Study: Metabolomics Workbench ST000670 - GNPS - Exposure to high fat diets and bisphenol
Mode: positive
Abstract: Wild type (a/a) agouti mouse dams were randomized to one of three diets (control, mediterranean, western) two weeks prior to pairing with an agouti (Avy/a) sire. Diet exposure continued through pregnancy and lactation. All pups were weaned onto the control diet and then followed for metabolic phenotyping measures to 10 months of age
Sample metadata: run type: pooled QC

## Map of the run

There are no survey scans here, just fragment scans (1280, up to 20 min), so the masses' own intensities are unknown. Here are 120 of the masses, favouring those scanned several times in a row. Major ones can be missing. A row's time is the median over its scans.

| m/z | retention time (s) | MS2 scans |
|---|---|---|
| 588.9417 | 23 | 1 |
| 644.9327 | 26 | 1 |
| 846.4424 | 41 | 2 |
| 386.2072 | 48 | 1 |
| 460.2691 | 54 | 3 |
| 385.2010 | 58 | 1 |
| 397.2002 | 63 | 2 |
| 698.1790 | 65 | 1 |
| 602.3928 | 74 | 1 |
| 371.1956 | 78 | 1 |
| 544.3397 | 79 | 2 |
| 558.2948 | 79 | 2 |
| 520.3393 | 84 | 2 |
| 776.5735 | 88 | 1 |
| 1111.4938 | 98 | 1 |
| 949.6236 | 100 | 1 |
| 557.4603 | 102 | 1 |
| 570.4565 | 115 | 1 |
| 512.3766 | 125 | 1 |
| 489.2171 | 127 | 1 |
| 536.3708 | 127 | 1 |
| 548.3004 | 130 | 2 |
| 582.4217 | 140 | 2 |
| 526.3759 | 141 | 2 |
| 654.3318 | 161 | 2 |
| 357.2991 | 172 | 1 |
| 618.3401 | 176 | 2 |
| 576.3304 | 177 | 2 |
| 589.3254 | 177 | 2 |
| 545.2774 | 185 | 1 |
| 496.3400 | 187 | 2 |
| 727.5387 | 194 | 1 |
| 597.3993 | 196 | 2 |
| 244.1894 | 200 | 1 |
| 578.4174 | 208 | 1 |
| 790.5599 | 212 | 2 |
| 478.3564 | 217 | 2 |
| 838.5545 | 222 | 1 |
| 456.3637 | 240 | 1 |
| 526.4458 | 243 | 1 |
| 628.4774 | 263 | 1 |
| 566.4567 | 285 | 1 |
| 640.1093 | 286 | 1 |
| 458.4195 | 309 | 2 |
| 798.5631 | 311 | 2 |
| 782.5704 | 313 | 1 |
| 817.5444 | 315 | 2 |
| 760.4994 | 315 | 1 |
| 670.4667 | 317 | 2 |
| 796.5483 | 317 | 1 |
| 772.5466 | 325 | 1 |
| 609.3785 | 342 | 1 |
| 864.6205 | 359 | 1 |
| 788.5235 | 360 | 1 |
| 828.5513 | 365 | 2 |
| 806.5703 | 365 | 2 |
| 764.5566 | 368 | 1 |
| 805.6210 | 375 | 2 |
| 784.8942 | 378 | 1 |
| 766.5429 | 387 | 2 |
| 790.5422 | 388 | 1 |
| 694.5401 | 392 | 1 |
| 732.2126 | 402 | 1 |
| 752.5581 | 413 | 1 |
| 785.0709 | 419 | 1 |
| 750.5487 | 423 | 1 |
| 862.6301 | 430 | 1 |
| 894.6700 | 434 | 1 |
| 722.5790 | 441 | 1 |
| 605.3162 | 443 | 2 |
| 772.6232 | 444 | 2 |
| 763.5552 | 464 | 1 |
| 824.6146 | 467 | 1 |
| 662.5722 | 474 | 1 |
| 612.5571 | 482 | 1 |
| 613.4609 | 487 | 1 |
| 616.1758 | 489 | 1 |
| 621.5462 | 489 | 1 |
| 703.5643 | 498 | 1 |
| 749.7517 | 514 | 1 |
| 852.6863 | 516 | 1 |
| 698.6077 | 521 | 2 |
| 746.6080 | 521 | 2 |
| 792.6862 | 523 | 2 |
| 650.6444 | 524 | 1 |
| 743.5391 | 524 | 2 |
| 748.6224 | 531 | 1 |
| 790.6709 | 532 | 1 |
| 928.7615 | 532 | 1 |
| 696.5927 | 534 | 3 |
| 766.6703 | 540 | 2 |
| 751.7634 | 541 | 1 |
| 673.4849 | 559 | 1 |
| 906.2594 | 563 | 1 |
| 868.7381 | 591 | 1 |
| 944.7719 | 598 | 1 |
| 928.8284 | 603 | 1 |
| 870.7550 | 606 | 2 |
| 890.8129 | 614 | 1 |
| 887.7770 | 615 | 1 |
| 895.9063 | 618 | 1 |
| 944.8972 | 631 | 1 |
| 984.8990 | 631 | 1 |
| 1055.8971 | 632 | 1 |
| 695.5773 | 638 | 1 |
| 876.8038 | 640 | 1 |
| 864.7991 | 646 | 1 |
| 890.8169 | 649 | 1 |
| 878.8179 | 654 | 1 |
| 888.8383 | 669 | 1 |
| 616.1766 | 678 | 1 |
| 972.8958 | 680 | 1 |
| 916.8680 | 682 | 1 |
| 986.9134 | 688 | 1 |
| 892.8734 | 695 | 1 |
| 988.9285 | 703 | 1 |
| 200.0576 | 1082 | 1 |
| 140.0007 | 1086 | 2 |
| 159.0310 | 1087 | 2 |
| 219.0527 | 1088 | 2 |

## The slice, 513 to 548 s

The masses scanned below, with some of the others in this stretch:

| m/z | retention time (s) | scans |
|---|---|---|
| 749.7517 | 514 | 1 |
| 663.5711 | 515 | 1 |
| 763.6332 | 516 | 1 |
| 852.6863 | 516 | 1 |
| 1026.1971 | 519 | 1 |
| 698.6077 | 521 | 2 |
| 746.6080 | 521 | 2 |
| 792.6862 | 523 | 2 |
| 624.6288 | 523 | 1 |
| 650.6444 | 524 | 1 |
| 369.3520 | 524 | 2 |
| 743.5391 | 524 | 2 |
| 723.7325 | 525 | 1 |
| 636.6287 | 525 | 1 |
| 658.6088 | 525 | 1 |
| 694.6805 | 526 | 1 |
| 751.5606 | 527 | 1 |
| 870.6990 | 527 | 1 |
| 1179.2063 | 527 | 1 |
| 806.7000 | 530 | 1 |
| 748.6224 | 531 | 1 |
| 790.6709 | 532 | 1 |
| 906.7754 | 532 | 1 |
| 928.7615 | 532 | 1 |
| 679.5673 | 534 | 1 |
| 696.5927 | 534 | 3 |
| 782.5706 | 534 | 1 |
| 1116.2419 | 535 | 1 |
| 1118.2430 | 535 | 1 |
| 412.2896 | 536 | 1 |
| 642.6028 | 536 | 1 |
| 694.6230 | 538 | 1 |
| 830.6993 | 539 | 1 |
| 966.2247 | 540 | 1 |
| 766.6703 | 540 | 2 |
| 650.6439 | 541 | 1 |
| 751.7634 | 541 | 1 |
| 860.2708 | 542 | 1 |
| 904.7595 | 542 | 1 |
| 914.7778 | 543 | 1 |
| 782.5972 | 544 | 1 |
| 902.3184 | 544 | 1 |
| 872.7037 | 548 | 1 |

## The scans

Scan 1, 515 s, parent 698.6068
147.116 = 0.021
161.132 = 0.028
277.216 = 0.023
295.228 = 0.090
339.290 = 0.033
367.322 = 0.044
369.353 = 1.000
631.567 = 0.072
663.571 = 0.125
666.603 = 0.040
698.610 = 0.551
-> Ion formula C45H80NO4+; adduct and structure open. Class: Steroids and steroid derivatives.
Fragment ions:
- 698.610: C45H80NO4+ (precursor)
- 663.571: C45H75O3+ (H2O + NH3 lost)
- 631.567: C41H75O4+ (C4H5N lost)
- 369.353: C27H45+
- 367.322: C23H43O3+
- 295.228: C18H31O3+

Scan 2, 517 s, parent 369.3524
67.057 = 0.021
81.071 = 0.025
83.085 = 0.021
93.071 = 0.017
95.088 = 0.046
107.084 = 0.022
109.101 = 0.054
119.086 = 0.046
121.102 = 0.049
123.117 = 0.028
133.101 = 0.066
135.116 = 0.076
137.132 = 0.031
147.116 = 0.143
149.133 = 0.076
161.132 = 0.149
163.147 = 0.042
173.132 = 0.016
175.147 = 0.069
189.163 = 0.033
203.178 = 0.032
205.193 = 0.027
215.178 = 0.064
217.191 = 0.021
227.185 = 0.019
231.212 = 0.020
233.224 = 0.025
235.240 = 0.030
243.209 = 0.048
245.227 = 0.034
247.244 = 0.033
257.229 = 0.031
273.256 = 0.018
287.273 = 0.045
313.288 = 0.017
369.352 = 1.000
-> Ion formula C27H45+; adduct and structure open. May be an in-source fragment.
Fragment ions:
- 369.352: C27H45+ (precursor)
- 313.288: C23H37+ (C4H8 lost)
- 287.273: C21H35+ (C6H10 lost)
- 245.227: C18H29+
- 231.212: C17H27+
- 189.163: C14H21+
- 173.132: C13H17+
- 161.132: C12H17+
- 149.133: C11H17+
- 147.116: C11H15+
- 137.132: C10H17+
- 135.116: C10H15+
- 133.101: C10H13+
- 123.117: C9H15+
- 121.102: C9H13+
- 119.086: C9H11+
- 109.101: C8H13+
- 83.085: C6H11+
- 81.071: C6H9+

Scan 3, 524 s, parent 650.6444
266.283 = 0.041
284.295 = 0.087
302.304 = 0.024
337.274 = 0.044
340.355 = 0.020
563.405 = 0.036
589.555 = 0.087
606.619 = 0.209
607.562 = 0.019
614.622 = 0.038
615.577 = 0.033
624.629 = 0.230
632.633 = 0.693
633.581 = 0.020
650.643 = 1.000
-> Ion C42H84NO3+, likely [M+H]+ of C42H83NO3; structure open. Class: Sphingolipids.
Fragment ions:
- 650.643: C42H84NO3+ (precursor)
- 632.633: C42H82NO2+ (H2O lost)
- 624.629: C40H82NO3+ (C2H2 lost)
- 614.622: C42H80NO+ (2 H2O lost)
- 606.619: C40H80NO2+ (C2H4O lost)
- 337.274: C21H37O3+
- 284.295: C18H38NO+

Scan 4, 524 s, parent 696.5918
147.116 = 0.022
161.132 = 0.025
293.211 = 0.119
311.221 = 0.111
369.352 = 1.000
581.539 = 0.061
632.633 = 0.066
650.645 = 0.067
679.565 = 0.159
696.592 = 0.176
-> Ion C45H78NO4+, likely [M+NH4]+ of C45H74O4; structure open.
Fragment ions:
- 696.592: C45H78NO4+ (precursor)
- 679.565: C45H75O4+ (NH3 lost)
- 369.352: C27H45+
- 311.221: C18H31O4+
- 293.211: C18H29O3+

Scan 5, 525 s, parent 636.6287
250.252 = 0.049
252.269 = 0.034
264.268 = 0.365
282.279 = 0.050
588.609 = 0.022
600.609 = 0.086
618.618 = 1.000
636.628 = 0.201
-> [M+H]+ of Cer 18:1;O2/23:0, C41H81NO3 (rule-based lipid annotation).
Fragment ions:
- 636.628: C41H82NO3+ (precursor)
- 618.618: C41H80NO2+ (H2O lost)
- 600.609: C41H78NO+ (2 H2O lost)
- 282.279: C18H36NO+
- 264.268: C18H34N+
- 250.252: C17H32N+

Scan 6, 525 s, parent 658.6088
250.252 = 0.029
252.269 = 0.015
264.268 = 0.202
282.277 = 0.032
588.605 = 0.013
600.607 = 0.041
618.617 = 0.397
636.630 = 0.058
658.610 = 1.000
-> Appears at about the same time as scan 5, and together they fit one molecule, C41H81NO3, as [M+H]+ there and [M+Na]+ here. So this ion is probably C41H81NNaO3+.
Fragment ions:
- 658.610: C41H81NNaO3+ (precursor)
- 264.268: C18H34N+
- 250.252: C17H32N+

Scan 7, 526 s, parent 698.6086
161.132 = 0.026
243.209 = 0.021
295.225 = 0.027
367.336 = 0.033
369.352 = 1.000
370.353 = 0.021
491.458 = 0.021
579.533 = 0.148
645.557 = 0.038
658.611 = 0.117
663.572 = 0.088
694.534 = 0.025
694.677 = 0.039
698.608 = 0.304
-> Ion C45H80NO4+, likely [M+NH4]+ of C45H76O4; structure open. Class: Steroids and steroid derivatives.
Fragment ions:
- 698.608: C45H80NO4+ (precursor)
- 663.572: C45H75O3+ (H2O + NH3 lost)
- 579.533: C37H71O4+
- 369.352: C27H45+

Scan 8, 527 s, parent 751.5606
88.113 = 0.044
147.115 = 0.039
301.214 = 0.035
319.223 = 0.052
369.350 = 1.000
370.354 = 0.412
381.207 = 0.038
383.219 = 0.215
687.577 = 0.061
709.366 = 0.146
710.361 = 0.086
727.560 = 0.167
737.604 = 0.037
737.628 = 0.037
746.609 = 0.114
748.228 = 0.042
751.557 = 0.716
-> Tentative composition C49H76NaO4+. This ion alone may not settle the call.
Fragment ions:
- 751.557: C49H76NaO4+ (precursor)
- 383.219: C22H32NaO4+
- 319.223: C18H32NaO3+

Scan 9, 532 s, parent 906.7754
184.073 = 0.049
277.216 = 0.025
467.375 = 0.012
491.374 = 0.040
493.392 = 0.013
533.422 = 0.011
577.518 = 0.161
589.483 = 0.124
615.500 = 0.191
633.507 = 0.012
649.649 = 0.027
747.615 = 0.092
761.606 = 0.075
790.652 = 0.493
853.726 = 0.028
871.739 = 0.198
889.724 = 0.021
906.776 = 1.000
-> Ion formula C55H104NO8+; adduct and structure open. Class: Glycerolipids.
Fragment ions:
- 906.776: C55H104NO8+ (precursor)
- 871.739: C55H99O7+ (H2O + NH3 lost)
- 853.726: C55H97O6+ (2 H2O + NH3 lost)
- 790.652: C48H88NO7+
- 747.615: C46H83O7+
- 649.649: C43H85O3+
- 589.483: C37H65O5+
- 577.518: C37H69O4+
- 491.374: C30H51O5+
- 277.216: C18H29O2+

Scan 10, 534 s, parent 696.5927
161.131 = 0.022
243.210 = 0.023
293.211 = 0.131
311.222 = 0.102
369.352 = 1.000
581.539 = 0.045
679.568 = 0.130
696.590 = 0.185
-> Ion C45H78NO4+, likely [M+NH4]+ of C45H74O4; structure open. Class: Steroids and steroid derivatives.
Fragment ions:
- 696.590: C45H78NO4+ (precursor)
- 679.568: C45H75O4+ (NH3 lost)
- 369.352: C27H45+
- 311.222: C18H31O4+
- 293.211: C18H29O3+

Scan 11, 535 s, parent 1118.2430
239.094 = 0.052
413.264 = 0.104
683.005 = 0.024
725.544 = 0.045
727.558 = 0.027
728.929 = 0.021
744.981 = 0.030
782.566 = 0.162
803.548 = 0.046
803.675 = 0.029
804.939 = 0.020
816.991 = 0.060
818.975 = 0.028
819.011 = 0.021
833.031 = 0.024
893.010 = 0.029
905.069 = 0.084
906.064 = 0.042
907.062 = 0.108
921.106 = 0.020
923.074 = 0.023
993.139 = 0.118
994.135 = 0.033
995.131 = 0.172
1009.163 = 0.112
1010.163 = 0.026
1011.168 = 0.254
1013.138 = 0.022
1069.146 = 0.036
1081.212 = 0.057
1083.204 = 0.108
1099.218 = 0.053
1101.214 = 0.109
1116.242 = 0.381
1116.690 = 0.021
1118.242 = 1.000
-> Neutral losses: NH3 to 1101.214, H2O + NH3 to 1083.204.

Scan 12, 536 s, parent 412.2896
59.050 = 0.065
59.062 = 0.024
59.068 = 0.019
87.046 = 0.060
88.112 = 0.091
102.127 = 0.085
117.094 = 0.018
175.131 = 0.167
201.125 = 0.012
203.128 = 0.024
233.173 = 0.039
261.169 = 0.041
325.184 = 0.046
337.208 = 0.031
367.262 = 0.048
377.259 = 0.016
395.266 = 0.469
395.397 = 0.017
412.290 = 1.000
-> Small ions: 102.127 C6H16N+, 88.112 C5H14N+, 59.050 C3H7O+.

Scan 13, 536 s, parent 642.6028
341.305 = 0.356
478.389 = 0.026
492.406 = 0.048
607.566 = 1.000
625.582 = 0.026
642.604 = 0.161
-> DG 18:0_18:0, C39H76O5, [M+NH4]+; diacylglycerol by its class-specific fragments. The spectrum gives chain length, not branching or attachment site.
Fragment ions:
- 642.604: C39H80NO5+ (precursor)
- 607.566: C39H75O4+ (H2O + NH3 lost)
- 341.305: C21H41O3+

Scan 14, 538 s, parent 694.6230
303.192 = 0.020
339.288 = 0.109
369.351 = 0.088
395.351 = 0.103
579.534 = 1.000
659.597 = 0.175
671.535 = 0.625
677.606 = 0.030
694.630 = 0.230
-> Reads as inorganic or metal-containing ion.

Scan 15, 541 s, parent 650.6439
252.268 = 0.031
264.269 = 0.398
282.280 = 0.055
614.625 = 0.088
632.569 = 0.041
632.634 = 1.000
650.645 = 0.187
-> Fragments are those of a ceramide. Mass fits Cer 18:1;O2/24:0, C42H83NO3, as [M+H]+.
Fragment ions:
- 650.645: C42H84NO3+ (precursor)
- 632.634: C42H82NO2+ (H2O lost)
- 614.625: C42H80NO+ (2 H2O lost)
- 282.280: C18H36NO+
- 264.269: C18H34N+

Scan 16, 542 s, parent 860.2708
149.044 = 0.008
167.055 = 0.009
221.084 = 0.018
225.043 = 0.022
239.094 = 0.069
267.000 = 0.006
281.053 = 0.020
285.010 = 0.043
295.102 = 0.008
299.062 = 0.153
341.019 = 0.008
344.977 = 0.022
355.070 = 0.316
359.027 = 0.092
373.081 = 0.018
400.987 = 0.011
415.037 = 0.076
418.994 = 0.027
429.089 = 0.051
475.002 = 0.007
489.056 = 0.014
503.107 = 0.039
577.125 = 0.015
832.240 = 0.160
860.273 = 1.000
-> Reads as siloxane background ion.

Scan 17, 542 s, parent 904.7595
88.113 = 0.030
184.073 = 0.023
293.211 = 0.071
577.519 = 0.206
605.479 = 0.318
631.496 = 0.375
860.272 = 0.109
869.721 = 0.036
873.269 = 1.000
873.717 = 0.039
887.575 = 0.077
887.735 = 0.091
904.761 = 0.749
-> Ion formula C55H102NO8+; adduct and structure open.

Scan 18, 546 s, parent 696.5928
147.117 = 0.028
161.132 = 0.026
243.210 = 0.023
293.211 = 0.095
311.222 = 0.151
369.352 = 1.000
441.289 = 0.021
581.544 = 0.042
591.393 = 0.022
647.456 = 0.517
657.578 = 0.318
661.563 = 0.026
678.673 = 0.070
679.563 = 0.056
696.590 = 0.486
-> Ion C45H78NO4+, likely [M+NH4]+ of C45H74O4; structure open. Class: Steroids and steroid derivatives.
Fragment ions:
- 696.590: C45H78NO4+ (precursor)
- 679.563: C45H75O4+ (NH3 lost)
- 369.352: C27H45+
- 311.222: C18H31O4+
- 293.211: C18H29O3+

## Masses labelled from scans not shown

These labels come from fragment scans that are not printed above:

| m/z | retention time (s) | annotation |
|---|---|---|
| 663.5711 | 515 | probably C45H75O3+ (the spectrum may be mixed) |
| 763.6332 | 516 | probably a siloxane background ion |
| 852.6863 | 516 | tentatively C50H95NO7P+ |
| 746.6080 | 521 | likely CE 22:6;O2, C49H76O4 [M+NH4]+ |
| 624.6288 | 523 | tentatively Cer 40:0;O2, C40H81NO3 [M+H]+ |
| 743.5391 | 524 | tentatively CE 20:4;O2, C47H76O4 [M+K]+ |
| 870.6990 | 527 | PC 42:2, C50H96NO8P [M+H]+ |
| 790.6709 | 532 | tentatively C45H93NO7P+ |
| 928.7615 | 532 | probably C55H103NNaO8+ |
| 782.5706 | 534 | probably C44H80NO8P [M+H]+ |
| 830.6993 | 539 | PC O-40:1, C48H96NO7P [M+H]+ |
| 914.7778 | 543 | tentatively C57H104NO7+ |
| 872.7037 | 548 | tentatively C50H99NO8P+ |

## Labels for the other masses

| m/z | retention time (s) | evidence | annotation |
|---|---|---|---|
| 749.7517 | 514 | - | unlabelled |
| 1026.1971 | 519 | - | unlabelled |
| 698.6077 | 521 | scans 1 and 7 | probably C45H76O4 [M+NH4]+ |
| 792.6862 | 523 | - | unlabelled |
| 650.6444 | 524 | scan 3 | probably C42H83NO3 [M+H]+ |
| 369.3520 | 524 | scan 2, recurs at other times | C27H45+ (perhaps background, or a peak's tail) |
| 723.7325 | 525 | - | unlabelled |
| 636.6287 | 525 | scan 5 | Cer 18:1;O2/23:0, C41H81NO3 [M+H]+ |
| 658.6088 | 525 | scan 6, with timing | probably [M+Na]+ of the molecule that gives 636.6287 (Cer 18:1;O2/23:0) |
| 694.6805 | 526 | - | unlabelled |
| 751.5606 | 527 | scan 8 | tentatively C49H76NaO4+ |
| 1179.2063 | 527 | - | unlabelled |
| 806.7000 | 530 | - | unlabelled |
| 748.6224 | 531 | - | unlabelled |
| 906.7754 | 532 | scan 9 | C55H104NO8+ |
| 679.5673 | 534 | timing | probably [M+H]+ of the molecule that gives 696.5927 (C45H74O4) |
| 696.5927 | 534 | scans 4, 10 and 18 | probably C45H74O4 [M+NH4]+ |
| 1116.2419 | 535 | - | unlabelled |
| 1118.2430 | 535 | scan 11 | unlabelled |
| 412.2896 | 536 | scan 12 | unlabelled |
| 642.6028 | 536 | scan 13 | DG 18:0_18:0, C39H76O5 [M+NH4]+ |
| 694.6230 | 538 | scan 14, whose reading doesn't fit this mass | unlabelled |
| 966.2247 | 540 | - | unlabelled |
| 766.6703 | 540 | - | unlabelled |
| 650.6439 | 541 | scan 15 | Cer 18:1;O2/24:0, C42H83NO3 [M+H]+ |
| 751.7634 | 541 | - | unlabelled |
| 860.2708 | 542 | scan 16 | probably a siloxane background ion |
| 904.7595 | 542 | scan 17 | probably C55H102NO8+ |
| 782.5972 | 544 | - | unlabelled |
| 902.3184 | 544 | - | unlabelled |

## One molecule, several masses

- At 525 s, 2 masses probably come from one molecule, Cer 18:1;O2/23:0 (C41H81NO3): 636.6287 [M+H]+ and 658.6088 [M+Na]+.
- At 534 s, 2 masses probably come from one molecule, C45H74O4: 696.5927 [M+NH4]+ and 679.5673 [M+H]+.